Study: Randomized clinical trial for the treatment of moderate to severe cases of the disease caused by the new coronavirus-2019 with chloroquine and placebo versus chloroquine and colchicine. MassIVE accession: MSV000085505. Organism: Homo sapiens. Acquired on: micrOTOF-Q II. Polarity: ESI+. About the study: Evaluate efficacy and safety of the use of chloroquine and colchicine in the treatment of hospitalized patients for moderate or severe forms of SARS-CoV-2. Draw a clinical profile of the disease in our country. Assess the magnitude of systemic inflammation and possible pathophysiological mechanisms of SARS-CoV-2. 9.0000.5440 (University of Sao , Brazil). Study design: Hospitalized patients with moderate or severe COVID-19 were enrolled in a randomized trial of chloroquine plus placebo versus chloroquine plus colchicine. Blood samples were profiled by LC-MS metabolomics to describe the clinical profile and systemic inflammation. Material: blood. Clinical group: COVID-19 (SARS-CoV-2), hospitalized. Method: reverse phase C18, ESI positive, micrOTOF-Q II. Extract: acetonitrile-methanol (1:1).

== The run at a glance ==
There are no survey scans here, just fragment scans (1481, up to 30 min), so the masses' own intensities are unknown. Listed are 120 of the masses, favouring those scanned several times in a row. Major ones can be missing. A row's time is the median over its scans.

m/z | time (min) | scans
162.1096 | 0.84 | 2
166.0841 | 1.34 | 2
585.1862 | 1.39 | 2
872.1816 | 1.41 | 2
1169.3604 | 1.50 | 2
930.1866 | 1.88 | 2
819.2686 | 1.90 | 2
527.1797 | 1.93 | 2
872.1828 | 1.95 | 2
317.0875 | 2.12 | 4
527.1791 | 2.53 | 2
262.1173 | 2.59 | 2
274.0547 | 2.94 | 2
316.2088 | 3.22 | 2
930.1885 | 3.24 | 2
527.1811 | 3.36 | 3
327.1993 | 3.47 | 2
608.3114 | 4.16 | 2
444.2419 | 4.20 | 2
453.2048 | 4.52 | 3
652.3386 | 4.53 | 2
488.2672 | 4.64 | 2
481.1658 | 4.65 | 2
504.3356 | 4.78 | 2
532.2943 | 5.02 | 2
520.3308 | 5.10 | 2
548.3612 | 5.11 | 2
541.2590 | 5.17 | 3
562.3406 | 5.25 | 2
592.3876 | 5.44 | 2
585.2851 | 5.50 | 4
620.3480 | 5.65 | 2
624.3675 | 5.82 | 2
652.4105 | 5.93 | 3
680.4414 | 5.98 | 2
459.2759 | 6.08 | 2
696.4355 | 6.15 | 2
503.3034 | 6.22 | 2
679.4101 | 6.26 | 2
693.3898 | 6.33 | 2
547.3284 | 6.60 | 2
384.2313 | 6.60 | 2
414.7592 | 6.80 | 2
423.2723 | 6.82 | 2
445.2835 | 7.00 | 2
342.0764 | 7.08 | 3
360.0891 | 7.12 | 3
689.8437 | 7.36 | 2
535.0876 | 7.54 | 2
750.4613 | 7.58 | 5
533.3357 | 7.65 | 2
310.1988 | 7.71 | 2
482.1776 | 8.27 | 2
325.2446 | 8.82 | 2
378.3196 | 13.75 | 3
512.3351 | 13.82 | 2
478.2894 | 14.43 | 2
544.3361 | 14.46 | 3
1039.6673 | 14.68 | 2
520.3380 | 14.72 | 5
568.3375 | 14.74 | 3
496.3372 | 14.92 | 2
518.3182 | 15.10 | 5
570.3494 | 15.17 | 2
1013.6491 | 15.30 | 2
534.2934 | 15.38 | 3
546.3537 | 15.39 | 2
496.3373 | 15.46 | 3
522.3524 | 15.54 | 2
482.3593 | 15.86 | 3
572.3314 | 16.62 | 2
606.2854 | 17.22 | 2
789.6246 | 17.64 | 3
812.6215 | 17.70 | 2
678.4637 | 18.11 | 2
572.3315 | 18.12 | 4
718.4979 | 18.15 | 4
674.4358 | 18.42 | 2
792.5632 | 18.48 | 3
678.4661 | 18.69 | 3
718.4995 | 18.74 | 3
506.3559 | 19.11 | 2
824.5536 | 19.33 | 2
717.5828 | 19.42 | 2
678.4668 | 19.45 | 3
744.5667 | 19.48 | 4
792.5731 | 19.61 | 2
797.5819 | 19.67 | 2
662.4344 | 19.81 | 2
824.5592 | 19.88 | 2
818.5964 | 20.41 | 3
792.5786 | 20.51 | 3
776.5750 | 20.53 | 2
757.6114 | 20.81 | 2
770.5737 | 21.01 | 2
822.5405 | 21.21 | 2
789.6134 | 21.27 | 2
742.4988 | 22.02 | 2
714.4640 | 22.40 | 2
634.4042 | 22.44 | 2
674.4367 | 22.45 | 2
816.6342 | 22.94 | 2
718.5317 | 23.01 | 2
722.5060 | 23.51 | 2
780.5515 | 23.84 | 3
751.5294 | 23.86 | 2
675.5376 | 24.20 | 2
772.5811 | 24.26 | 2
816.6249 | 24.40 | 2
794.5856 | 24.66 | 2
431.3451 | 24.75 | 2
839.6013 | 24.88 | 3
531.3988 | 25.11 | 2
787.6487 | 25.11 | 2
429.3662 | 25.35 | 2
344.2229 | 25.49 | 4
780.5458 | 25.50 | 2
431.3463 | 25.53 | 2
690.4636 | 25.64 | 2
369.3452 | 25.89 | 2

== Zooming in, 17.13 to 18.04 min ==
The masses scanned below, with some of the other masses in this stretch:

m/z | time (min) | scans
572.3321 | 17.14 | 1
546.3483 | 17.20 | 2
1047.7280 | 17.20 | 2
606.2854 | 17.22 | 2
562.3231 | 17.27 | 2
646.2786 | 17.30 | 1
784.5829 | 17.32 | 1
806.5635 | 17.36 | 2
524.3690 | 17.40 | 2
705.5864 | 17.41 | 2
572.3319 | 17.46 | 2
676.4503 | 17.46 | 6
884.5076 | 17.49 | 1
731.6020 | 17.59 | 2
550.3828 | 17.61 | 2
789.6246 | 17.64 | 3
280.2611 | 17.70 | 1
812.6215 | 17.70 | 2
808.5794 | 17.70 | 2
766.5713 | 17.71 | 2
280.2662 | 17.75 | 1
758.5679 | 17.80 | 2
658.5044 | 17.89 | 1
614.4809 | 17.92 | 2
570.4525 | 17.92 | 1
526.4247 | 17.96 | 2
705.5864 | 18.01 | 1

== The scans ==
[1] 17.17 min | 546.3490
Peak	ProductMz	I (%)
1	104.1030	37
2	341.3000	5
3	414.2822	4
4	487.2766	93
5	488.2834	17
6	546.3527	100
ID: Tentatively the lipid LPC 18:0 (C26H54NO7P, [M+Na]+). A better scan would help confirm this. Estimated probability 0.61.
Peaks:
- 487.2766 C23H45NaO7P+ loss of C3H9N
- 546.3527 C26H54NNaO7P+ (precursor)

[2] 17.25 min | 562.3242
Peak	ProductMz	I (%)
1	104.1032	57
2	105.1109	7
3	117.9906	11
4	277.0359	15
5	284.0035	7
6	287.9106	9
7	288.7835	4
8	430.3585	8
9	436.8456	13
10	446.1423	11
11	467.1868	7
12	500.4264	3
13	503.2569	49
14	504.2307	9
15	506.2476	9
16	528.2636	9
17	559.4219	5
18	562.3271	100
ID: Appears at about the same time as scan 1, and together they fit one molecule, C26H54NO7P, as [M+Na]+ there and [M+K]+ here. That would make the ion C26H54KNO7P+.

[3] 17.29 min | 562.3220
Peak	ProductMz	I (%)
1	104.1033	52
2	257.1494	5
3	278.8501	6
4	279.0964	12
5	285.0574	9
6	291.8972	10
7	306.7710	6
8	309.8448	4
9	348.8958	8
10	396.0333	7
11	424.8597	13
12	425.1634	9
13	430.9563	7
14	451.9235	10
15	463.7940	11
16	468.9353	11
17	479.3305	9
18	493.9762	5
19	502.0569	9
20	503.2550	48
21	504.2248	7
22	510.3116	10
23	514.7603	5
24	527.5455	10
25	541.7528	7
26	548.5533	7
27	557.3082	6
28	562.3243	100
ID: Appears at about the same time as scan 1, and the two masses fit one molecule, C26H54NO7P, as [M+Na]+ there and [M+K]+ here. That would make the ion C26H54KNO7P+.

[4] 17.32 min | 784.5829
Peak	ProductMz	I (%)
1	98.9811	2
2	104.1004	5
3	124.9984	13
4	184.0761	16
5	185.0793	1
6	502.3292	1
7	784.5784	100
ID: C44H83NO8P+; most likely C44H82NO8P as [M+H]+. No structure assigned. Estimated probability 0.95. Class: Glycerophospholipids.
Peaks:
- 124.9984 C2H6O4P+
- 184.0761 C12H10NO+
- 502.3292 C26H49NO6P+
- 784.5784 C44H83NO8P+ (precursor)

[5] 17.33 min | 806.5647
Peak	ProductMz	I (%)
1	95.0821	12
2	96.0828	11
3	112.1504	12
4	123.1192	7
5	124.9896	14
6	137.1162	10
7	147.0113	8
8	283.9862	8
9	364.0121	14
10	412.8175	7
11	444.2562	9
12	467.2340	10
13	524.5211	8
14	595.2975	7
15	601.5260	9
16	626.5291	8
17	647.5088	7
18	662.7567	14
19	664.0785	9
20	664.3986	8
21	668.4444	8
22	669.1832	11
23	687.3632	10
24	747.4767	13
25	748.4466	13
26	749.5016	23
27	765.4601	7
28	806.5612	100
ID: The ion is C44H82NNaO8P+. This ion alone may not settle the call.

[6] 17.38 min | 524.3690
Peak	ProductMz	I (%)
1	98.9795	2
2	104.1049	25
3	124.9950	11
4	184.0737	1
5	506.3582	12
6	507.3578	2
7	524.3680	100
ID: The ion is C26H55NO7P+.

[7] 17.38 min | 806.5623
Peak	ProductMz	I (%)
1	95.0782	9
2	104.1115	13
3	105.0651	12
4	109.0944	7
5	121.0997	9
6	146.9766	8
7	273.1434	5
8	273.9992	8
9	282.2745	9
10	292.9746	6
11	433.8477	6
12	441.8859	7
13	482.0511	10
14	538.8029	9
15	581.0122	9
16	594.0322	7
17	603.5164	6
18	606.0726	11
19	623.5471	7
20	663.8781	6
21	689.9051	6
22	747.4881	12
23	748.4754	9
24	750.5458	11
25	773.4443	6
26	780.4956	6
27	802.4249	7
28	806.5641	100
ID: The ion is C44H82NNaO8P+. This ion alone may not settle the call.

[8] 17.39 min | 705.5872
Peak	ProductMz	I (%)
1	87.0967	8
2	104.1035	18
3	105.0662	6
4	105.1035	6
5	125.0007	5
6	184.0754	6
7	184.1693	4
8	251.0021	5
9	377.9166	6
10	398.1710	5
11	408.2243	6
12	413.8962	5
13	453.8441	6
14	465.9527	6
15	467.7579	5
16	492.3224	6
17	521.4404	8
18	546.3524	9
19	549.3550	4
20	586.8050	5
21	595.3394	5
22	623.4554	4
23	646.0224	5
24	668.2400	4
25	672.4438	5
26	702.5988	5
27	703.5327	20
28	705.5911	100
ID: Ion formula probably C39H82N2O6P+.

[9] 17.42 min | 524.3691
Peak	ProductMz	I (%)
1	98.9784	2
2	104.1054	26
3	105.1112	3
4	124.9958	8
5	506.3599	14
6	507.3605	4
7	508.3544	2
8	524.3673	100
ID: The ion is C26H55NO7P+. Estimated probability 0.99. Class: Glycerophospholipids.
Peaks:
- 104.1054 C5H14NO+
- 506.3599 C26H53NO6P+ loss of H2O
- 524.3673 C26H55NO7P+ (precursor)

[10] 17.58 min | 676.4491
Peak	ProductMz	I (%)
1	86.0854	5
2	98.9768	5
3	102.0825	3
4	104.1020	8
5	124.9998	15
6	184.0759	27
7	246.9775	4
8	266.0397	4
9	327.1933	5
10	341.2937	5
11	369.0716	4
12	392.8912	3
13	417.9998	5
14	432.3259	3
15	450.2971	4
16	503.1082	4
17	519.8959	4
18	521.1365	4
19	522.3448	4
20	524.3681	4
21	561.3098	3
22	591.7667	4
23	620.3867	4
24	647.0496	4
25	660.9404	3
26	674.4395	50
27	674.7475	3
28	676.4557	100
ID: Formula candidates: C35H67NO9P+, score 0.11. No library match.

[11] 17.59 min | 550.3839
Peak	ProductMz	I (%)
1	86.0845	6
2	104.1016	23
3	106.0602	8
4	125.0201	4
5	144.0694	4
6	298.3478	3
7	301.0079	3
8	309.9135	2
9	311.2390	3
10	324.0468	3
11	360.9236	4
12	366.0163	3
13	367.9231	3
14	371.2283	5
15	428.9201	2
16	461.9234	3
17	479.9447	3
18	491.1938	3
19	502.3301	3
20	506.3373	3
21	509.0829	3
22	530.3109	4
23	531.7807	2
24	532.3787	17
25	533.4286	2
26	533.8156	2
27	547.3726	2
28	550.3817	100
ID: Ion formula probably C28H57NO7P+.

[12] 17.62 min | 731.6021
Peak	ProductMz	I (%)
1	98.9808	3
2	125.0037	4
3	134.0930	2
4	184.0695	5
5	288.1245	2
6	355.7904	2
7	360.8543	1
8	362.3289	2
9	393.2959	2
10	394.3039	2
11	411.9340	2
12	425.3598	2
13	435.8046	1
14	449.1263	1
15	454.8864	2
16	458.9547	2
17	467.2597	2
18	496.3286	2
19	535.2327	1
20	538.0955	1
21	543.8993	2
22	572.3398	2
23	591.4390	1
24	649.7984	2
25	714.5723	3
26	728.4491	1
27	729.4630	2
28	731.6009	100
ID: Ion formula probably C41H84N2O6P+.

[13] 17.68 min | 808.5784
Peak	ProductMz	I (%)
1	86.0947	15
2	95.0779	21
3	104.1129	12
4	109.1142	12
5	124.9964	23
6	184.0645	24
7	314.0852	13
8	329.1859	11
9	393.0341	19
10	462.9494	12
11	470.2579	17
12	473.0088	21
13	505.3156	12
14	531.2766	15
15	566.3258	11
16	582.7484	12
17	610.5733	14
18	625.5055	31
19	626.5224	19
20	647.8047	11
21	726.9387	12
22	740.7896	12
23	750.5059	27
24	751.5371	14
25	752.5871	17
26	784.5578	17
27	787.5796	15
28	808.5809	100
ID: Tentatively the lipid PC 36:2 (C44H84NO8P, [M+Na]+).

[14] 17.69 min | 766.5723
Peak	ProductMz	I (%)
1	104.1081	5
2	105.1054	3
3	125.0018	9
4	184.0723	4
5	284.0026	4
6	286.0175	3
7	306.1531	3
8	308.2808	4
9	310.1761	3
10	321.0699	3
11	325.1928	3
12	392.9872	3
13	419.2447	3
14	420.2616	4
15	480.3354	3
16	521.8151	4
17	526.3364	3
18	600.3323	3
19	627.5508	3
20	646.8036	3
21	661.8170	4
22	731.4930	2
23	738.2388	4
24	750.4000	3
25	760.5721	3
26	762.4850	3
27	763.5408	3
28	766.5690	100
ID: Ion formula probably C44H81NO7P+.

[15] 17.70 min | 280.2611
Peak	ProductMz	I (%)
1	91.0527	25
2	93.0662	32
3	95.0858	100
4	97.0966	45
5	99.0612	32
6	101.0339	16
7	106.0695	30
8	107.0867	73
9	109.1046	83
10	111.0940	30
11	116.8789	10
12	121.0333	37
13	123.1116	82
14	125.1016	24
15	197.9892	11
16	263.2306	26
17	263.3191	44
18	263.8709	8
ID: Small ions: 95.0858 C7H11+. No confident formula. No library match.

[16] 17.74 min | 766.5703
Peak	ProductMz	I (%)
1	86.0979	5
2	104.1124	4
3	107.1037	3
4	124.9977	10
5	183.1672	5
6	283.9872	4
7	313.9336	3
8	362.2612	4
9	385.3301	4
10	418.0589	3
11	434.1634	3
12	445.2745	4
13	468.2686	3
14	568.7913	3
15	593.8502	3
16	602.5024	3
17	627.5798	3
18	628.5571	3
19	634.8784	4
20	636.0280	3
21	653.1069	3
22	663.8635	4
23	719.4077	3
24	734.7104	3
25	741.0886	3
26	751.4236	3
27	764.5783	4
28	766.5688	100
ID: Tentatively the lipid PC 36:3 (C44H82NO8P, [M+H-H2O]+).

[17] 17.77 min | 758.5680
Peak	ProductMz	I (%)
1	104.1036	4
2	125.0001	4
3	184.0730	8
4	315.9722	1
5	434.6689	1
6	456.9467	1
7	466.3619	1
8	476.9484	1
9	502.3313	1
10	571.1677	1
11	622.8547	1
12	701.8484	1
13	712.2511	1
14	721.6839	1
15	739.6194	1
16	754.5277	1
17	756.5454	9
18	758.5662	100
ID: phosphatidylcholine; PC 34:2; C42H80NO8P; [M+H]+.
Peaks:
- 125.0001 C2H6O4P+
- 184.0730 C5H15NO4P+
- 466.3619 C24H53NO5P+
- 758.5662 C42H81NO8P+ (precursor)

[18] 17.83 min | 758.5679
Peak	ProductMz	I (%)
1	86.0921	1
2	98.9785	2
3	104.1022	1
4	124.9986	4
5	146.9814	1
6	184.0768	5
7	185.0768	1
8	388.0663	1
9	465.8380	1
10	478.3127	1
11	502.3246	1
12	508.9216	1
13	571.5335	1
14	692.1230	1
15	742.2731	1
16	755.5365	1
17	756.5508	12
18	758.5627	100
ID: The ion is C42H81NO8P+.

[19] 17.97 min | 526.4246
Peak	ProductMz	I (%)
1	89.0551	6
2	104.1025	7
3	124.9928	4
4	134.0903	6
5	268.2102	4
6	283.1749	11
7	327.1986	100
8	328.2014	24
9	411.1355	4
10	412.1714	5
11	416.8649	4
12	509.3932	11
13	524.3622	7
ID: Ion formula probably C34H56NO3+.

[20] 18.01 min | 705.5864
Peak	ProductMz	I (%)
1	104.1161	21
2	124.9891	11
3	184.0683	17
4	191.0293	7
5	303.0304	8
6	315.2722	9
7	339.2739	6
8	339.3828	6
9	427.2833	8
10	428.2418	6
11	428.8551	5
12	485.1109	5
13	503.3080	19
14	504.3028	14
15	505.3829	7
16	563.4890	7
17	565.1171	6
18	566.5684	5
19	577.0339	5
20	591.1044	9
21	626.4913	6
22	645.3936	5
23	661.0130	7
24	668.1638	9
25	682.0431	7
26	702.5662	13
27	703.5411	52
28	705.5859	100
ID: Ion formula probably C39H82N2O6P+.

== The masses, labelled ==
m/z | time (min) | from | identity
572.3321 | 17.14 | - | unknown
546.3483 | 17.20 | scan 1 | tentatively LPC 18:0, C26H54NO7P [M+Na]+
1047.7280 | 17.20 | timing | probably [2M+H]+ of the molecule that gives 546.3483 (tentatively LPC 18:0)
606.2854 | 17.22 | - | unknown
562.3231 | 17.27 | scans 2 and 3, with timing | probably [M+K]+ of the molecule that gives 546.3483 (tentatively LPC 18:0)
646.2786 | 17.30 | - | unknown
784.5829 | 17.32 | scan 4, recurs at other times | probably C44H82NO8P [M+H]+ (perhaps background, or a peak's tail)
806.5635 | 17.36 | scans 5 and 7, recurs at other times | probably C44H82NNaO8P+ (perhaps background, or a peak's tail)
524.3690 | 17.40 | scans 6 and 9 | probably C26H55NO7P+
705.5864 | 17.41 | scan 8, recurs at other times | tentatively C39H82N2O6P+ (perhaps background, or a peak's tail)
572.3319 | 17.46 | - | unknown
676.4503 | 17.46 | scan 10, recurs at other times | unknown (perhaps background, or a peak's tail)
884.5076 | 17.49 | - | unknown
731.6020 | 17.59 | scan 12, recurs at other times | tentatively C41H84N2O6P+ (perhaps background, or a peak's tail)
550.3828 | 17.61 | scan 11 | tentatively C28H57NO7P+
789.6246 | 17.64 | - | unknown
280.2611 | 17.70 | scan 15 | unknown
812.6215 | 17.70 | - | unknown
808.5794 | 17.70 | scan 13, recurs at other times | tentatively PC 36:2, C44H84NO8P [M+Na]+ (perhaps background, or a peak's tail)
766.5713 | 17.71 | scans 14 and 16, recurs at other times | tentatively PC 36:3, C44H82NO8P [M+H-H2O]+ (perhaps background, or a peak's tail)
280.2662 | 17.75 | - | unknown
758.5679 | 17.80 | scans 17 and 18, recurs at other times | PC 34:2, C42H80NO8P [M+H]+ (perhaps background, or a peak's tail)
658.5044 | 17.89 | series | likely an ethoxylated polymer, in a series with steps of C2H4O
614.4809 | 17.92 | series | likely an ethoxylated polymer, in a series with steps of C2H4O
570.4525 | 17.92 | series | likely an ethoxylated polymer, in a series with steps of C2H4O
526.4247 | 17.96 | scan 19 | tentatively C34H56NO3+, in a PEG-type series, so probably a contaminant
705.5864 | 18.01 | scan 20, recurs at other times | tentatively C39H82N2O6P+ (perhaps background, or a peak's tail)

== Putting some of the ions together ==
- At 17.20 min, 3 masses probably come from one molecule, tentatively LPC 18:0 (C26H54NO7P): 546.3483 [M+Na]+, 562.3231 [M+K]+ and 1047.7280 [2M+H]+.